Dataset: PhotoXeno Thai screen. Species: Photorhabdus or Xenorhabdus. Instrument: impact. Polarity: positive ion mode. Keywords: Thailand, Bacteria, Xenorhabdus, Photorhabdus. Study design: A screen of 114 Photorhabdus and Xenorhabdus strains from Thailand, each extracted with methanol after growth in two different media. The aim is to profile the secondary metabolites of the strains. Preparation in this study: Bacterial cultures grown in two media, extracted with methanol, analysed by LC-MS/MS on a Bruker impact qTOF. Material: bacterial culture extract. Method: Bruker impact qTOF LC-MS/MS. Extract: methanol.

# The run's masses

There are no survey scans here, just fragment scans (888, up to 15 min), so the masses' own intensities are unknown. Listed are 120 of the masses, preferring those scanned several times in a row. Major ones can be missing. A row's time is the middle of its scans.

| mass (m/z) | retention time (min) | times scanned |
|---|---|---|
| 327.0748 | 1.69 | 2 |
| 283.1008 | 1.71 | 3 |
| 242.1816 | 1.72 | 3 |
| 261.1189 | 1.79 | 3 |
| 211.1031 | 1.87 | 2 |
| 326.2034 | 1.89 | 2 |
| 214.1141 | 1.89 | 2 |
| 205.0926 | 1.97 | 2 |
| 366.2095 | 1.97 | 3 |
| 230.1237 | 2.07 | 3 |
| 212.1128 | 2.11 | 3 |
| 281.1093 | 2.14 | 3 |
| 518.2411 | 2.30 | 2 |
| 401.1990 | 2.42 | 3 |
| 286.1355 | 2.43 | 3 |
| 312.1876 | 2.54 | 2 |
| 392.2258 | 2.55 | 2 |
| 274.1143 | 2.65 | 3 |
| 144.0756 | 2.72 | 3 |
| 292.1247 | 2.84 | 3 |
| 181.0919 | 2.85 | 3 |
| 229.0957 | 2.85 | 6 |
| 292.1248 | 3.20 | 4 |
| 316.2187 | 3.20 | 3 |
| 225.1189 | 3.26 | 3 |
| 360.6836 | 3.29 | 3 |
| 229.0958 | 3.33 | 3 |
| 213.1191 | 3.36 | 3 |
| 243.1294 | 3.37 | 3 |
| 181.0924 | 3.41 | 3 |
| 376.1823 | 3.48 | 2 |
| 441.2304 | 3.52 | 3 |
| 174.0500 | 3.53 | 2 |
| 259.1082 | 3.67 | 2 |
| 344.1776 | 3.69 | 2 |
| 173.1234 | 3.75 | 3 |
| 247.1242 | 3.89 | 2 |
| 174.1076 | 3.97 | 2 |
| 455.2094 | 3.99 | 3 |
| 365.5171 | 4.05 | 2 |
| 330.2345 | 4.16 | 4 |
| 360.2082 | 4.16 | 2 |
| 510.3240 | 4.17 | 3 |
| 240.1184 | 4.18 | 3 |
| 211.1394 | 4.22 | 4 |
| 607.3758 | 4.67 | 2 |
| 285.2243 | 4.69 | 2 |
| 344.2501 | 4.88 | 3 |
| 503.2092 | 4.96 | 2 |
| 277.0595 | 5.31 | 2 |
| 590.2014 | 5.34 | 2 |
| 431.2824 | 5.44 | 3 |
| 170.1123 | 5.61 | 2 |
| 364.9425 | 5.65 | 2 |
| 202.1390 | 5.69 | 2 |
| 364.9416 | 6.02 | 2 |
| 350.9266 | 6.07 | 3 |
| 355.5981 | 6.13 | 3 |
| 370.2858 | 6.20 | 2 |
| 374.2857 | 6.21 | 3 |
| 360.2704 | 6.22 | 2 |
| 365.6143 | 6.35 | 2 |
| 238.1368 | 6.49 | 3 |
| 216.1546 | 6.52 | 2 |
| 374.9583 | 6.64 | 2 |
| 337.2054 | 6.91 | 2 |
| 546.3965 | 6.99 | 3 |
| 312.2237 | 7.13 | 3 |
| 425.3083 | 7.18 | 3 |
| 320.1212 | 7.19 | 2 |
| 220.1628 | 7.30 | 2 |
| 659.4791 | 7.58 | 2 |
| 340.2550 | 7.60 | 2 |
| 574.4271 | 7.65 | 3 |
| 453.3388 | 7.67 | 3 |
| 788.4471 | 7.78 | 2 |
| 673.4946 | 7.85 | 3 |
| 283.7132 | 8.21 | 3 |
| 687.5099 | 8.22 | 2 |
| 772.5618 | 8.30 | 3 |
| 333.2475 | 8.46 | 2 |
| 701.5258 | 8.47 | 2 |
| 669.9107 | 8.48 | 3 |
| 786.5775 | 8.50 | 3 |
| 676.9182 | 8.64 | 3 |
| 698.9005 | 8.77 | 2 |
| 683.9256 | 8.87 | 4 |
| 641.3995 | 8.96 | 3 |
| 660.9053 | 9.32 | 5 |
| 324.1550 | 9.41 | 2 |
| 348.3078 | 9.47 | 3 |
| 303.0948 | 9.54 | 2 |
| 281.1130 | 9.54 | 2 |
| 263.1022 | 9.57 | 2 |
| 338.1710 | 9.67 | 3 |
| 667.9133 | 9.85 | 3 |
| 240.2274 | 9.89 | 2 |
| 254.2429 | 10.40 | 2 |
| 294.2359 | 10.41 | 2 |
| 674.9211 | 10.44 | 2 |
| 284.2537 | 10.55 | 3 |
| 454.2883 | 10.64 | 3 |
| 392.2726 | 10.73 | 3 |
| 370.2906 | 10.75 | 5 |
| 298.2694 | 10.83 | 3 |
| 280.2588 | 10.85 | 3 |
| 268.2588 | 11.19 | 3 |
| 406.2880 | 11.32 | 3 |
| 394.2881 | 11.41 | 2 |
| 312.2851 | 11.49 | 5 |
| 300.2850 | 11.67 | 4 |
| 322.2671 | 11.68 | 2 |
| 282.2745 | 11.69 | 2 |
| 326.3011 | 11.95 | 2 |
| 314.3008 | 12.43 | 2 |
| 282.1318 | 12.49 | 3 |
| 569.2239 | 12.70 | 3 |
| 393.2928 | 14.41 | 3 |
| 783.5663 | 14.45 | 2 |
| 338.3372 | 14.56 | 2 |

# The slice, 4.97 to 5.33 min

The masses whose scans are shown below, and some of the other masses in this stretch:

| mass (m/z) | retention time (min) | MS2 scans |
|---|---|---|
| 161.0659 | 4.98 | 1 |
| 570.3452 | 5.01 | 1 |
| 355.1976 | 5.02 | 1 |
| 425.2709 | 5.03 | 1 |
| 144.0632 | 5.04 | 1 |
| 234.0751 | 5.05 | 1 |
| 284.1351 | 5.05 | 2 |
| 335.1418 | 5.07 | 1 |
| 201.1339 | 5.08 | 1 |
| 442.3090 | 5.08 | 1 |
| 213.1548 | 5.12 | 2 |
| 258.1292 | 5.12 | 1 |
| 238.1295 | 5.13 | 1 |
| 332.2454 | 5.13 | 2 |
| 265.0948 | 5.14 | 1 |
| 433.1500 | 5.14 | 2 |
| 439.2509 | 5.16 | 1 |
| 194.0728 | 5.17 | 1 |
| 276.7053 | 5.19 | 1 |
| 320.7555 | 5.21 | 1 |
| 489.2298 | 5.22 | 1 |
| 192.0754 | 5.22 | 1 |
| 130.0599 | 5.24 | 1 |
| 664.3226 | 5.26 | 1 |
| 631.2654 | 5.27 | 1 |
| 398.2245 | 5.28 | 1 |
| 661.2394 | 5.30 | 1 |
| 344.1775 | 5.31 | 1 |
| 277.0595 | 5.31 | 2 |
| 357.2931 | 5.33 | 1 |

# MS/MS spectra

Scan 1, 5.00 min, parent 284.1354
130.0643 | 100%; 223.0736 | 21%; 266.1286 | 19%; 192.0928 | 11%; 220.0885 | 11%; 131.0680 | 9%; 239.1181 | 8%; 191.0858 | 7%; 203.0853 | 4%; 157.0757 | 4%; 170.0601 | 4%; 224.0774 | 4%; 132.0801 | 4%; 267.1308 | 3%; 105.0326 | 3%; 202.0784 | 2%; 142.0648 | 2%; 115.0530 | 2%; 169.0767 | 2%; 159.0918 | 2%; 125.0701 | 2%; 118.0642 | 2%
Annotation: Probably not a sample metabolite as such: calcium adduct ion, CaC10H25N2O3Na+.

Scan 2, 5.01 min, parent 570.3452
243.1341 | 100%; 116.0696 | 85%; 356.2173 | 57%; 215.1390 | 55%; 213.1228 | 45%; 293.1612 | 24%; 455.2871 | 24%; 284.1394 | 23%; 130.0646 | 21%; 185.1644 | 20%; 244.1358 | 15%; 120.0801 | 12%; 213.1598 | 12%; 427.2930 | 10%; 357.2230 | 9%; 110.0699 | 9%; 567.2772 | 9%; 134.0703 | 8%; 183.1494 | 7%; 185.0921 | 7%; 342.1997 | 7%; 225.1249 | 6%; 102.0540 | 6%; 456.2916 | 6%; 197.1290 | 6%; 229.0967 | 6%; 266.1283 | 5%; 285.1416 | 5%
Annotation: Ion C27H48N5O8+, likely [M+H]+ of C27H47N5O8; structure open.
Assigned peaks:
- 102.0540 = C4H8NO2+
- 110.0699 = C5H8N3+
- 116.0696 = C5H10NO2+
- 120.0801 = C8H10N+
- 130.0646 = C9H8N+
- 134.0703 = C7H8N3+
- 183.1494 = C10H19N2O+
- 185.0921 = C8H13N2O3+
- 185.1644 = C10H21N2O+
- 213.1228 = C10H17N2O3+
- 213.1598 = C11H21N2O2+
- 215.1390 = C10H19N2O3+
- 225.1249 = C16H17O+
- 229.0967 = C13H13N2O2+
- 266.1283 = C16H16N3O+
- 356.2173 = C17H30N3O5+
- 455.2871 = C22H39N4O6+

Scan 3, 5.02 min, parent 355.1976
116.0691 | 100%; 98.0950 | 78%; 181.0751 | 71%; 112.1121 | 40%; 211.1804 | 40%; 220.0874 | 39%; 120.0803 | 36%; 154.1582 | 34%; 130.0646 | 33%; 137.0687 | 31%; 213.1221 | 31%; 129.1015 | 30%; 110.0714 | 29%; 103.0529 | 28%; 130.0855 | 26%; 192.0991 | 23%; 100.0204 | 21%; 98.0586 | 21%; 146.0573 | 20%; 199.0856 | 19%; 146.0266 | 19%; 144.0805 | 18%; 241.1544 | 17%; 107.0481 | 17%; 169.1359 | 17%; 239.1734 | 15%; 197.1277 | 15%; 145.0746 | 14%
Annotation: Tentative composition C21H27N2O3+. A better scan would help confirm this.
Assigned peaks:
- 98.0586 = C5H8NO+
- 98.0950 = C6H12N+
- 103.0529 = C8H7+
- 107.0481 = C7H7O+
- 112.1121 = C7H14N+
- 116.0691 = C5H10NO2+
- 120.0803 = C8H10N+
- 130.0646 = C9H8N+
- 130.0855 = C6H12NO2+
- 137.0687 = C7H9N2O+
- 144.0805 = C10H10N+
- 145.0746 = C9H9N2+
- 146.0573 = C9H8NO+
- 154.1582 = C10H20N+
- 181.0751 = C12H9N2+
- 192.0991 = C11H14NO2+
- 197.1277 = C10H17N2O2+
- 199.0856 = C12H11N2O+
- 213.1221 = C10H17N2O3+
- 239.1734 = C13H23N2O2+

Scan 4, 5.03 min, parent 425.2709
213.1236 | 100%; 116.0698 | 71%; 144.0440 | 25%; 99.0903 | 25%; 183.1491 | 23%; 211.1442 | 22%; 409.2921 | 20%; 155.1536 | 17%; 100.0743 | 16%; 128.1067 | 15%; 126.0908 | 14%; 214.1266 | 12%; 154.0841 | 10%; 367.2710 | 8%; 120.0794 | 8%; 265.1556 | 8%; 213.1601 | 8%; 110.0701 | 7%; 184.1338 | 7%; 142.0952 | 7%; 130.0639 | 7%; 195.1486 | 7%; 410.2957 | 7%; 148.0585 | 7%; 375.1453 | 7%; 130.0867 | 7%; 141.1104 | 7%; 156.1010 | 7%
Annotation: Tentative composition C21H37N4O5+. A better scan would help confirm this.
Assigned peaks:
- 99.0903 = C5H11N2+
- 100.0743 = C5H10NO+
- 110.0701 = C5H8N3+
- 116.0698 = C5H10NO2+
- 120.0794 = C8H10N+
- 126.0908 = C7H12NO+
- 128.1067 = C7H14NO+
- 130.0639 = C9H8N+
- 130.0867 = C6H12NO2+
- 142.0952 = C6H12N3O+
- 144.0440 = C9H6NO+
- 148.0585 = C5H10NO4+
- 155.1536 = C9H19N2+
- 156.1010 = C8H14NO2+
- 183.1491 = C10H19N2O+
- 184.1338 = C10H18NO2+
- 195.1486 = C11H19N2O+
- 211.1442 = C11H19N2O2+
- 367.2710 = C19H35N4O3+ (loss of C2H2O2)

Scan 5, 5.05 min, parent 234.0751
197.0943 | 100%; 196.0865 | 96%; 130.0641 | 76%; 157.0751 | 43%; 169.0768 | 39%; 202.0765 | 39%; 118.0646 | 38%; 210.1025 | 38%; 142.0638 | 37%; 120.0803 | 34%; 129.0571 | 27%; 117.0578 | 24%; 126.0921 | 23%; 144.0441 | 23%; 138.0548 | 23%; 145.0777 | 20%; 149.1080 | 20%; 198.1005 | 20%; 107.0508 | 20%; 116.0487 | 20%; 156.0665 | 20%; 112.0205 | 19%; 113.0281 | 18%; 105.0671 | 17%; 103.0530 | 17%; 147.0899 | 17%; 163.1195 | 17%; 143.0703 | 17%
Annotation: Tentative composition C12H12NO4+. A better scan would help confirm this. Much of the strong signal is not assigned to this ion.

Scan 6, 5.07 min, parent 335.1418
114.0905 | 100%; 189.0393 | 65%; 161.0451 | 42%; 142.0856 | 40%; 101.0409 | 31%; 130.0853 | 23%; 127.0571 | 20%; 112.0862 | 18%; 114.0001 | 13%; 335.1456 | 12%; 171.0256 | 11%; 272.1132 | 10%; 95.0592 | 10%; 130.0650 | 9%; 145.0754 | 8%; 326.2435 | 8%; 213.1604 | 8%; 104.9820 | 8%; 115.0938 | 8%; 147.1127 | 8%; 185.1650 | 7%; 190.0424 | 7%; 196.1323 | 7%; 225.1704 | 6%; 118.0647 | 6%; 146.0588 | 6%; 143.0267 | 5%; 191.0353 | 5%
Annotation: Formula candidates: C17H23N2O3S+, score 0.08.

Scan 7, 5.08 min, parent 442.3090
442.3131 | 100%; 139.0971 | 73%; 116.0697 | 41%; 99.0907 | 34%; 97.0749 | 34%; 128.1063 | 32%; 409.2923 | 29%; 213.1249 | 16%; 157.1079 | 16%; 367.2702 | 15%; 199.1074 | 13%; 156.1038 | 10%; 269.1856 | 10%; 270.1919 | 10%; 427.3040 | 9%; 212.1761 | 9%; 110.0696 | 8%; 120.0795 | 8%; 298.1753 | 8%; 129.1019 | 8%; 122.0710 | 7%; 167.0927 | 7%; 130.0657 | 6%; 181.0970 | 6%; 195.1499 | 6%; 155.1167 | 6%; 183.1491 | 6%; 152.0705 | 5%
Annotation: Low-mass fragments fit 116.0697 C5H10NO2+, 99.0907 C5H11N2+.

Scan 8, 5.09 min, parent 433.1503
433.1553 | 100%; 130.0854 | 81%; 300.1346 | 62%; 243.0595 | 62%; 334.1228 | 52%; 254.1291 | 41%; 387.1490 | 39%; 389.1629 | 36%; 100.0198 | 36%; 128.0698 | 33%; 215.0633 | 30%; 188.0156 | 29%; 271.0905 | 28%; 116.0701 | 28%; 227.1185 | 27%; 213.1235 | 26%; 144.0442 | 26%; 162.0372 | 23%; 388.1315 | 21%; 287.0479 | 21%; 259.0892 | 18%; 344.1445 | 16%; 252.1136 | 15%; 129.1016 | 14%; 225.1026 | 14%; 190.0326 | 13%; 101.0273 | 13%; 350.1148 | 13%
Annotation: Precursor loses CO2 to 389.1629, CH3NO to 388.1315. Low-mass fragments fit 116.0701 C5H10NO2+. Formula candidates: C20H25N4O5S+, score 0.14.

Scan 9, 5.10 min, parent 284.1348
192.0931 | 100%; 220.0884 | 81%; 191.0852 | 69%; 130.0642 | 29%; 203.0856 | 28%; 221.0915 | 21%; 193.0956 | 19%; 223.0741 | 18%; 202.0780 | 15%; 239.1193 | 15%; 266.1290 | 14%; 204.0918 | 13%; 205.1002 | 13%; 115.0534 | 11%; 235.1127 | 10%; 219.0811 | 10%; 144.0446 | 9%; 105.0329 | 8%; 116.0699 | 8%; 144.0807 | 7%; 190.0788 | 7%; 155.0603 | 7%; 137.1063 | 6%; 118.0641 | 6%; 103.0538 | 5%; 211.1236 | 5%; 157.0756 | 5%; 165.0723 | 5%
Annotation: Probably not a sample metabolite as such: calcium adduct ion, CaC10H25N2O3Na+.

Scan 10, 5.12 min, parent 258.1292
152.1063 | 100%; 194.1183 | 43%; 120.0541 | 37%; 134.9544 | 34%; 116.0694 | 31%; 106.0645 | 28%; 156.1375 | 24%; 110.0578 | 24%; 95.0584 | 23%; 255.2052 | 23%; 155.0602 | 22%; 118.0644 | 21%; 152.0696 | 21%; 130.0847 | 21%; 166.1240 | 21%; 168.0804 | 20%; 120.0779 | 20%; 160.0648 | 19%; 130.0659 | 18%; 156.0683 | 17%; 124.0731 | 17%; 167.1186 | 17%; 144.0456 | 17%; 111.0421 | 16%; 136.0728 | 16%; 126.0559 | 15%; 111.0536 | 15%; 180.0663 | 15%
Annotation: Low-mass fragments fit 167.1186 C9H15N2O+, 126.0559 C6H8NO2+, 116.0694 C5H10NO2+.

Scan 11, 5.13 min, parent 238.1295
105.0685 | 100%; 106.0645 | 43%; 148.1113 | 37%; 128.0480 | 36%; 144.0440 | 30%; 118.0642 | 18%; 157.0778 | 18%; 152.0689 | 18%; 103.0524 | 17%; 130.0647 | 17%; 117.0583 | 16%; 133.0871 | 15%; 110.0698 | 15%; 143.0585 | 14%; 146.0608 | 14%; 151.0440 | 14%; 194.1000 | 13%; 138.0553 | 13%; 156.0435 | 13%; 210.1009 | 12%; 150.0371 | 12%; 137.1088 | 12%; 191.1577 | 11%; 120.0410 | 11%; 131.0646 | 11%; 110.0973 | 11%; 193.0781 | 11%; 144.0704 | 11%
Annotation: Low-mass fragments fit 110.0973 C7H12N+.

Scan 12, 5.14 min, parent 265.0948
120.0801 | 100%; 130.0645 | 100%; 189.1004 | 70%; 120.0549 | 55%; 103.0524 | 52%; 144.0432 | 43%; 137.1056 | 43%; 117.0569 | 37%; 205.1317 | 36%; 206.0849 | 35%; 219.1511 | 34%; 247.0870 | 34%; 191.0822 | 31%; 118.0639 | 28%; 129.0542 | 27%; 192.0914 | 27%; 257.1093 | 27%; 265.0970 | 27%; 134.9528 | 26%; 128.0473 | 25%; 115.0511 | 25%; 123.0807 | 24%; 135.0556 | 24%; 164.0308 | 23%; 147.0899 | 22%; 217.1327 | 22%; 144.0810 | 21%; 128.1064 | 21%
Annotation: Formula candidates: C16H13N2O2+, score 0.81. Top candidate: [M+H]+ of C16H12N2O2. Under C16H13N2O2+: fragments: 247.0870 C16H11N2O+, 144.0810 C10H10N+, 144.0432 C9H6NO+, 135.0556 C7H7N2O+, 130.0645 C9H8N+, 128.0473 C9H6N+, 118.0639 C8H8N+, 115.0511 C4H7N2O2+, 103.0524 C8H7+.

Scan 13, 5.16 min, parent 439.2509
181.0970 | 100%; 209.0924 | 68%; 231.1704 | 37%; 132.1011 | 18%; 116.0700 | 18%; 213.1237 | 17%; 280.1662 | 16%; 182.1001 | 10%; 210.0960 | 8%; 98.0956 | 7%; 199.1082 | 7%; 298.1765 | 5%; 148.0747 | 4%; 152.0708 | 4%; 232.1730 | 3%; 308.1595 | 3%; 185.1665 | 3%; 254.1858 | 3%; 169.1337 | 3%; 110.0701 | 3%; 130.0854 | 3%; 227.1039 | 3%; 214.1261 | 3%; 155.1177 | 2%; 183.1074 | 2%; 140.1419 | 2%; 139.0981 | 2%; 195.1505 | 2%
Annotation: Tentative composition C21H35N4O6+.
Assigned peaks:
- 98.0956 = C6H12N+
- 116.0700 = C5H10NO2+
- 132.1011 = C6H14NO2+
- 181.0970 = C9H13N2O2+
- 199.1082 = C9H15N2O3+

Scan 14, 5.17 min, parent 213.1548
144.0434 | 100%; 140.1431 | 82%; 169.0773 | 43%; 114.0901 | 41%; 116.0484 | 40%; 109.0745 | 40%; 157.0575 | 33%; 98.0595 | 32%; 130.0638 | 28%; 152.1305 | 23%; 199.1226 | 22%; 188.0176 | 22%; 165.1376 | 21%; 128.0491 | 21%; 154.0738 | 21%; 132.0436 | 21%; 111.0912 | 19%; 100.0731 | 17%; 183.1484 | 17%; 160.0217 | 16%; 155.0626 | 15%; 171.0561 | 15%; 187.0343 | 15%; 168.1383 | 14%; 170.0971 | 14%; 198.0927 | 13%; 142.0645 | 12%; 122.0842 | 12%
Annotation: Low-mass fragments fit 140.1431 C9H18N+.

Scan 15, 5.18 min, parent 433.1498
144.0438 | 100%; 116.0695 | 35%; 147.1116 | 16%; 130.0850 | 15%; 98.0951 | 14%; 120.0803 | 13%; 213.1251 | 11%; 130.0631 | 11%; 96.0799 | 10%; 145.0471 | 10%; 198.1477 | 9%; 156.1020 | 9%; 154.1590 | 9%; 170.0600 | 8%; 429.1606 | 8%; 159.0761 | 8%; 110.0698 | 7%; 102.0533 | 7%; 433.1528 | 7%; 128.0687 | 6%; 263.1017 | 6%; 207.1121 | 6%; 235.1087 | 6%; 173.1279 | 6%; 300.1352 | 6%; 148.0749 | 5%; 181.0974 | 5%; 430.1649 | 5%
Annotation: Low-mass fragments fit 154.1590 C10H20N+, 116.0695 C5H10NO2+, 102.0533 C4H8NO2+, 98.0951 C6H12N+. Formula candidates: C20H25N4O5S+, score 0.11.

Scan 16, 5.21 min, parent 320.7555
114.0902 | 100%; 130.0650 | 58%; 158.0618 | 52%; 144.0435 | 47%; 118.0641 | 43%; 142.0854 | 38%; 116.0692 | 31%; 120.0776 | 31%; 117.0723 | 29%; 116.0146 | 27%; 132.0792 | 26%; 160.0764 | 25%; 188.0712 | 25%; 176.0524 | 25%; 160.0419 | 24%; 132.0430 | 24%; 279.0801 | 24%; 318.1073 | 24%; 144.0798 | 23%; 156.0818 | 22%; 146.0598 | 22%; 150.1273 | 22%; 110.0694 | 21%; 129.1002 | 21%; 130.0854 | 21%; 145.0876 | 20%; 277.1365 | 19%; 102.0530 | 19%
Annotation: Low-mass fragments fit 116.0692 C5H10NO2+, 102.0530 C4H8NO2+.

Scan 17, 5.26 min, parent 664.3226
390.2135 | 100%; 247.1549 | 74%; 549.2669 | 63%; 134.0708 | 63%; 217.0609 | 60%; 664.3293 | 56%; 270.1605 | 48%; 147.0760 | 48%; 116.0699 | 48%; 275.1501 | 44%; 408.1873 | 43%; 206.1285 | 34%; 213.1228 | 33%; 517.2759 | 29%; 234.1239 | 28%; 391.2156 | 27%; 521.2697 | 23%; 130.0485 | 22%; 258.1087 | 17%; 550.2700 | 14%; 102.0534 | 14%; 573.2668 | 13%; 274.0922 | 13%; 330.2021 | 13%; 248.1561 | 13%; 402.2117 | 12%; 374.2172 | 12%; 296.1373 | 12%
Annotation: Low-mass fragments fit 116.0699 C5H10NO2+, 102.0534 C4H8NO2+.

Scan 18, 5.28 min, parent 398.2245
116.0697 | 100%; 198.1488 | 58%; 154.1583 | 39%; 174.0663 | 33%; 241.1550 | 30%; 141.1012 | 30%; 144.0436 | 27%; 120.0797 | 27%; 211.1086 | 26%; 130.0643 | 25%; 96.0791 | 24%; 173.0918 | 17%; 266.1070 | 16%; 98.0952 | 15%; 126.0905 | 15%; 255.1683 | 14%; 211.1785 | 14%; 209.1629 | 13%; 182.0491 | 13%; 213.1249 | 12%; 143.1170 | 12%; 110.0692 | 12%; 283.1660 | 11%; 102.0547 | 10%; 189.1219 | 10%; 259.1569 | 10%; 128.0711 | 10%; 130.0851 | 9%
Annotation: Low-mass fragments fit 154.1583 C10H20N+, 116.0697 C5H10NO2+, 102.0547 C4H8NO2+, 98.0952 C6H12N+. Formula candidates: C19H32N3O6+, score 0.12.

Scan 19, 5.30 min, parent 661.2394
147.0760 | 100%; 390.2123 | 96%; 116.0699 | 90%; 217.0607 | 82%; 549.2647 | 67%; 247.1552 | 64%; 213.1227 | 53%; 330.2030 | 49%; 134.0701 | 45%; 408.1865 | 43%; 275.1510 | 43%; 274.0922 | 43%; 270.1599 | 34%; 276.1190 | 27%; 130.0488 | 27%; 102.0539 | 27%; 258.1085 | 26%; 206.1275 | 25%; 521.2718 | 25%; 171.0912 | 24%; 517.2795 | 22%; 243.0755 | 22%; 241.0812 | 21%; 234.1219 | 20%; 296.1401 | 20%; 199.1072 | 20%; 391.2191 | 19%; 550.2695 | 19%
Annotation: Low-mass fragments fit 116.0699 C5H10NO2+, 102.0539 C4H8NO2+.

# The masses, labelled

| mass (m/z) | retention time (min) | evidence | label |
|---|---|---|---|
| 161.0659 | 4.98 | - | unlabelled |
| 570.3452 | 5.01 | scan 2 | probably C27H47N5O8 [M+H]+ |
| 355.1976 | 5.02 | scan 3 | tentatively C21H27N2O3+ |
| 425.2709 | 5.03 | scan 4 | tentatively C21H37N4O5+ |
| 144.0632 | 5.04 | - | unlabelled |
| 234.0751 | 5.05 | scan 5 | tentatively C12H12NO4+ (the spectrum may be mixed) |
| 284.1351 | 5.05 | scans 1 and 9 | probably a calcium adduct ion |
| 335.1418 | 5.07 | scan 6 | unlabelled |
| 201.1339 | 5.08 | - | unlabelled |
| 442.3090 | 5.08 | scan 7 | unlabelled |
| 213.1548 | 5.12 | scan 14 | unlabelled |
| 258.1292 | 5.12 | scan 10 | unlabelled |
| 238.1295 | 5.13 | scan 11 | unlabelled |
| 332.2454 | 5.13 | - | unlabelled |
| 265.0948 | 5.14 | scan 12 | unlabelled |
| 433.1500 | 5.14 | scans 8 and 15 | unlabelled |
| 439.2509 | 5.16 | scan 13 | tentatively C21H35N4O6+ |
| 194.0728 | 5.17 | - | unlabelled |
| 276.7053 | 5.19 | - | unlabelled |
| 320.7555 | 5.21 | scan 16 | unlabelled |
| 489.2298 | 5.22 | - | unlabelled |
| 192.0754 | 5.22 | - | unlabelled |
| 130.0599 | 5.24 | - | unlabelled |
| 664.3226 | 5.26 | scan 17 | unlabelled |
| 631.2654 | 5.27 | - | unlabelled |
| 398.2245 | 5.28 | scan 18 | unlabelled |
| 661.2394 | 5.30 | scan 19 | unlabelled |
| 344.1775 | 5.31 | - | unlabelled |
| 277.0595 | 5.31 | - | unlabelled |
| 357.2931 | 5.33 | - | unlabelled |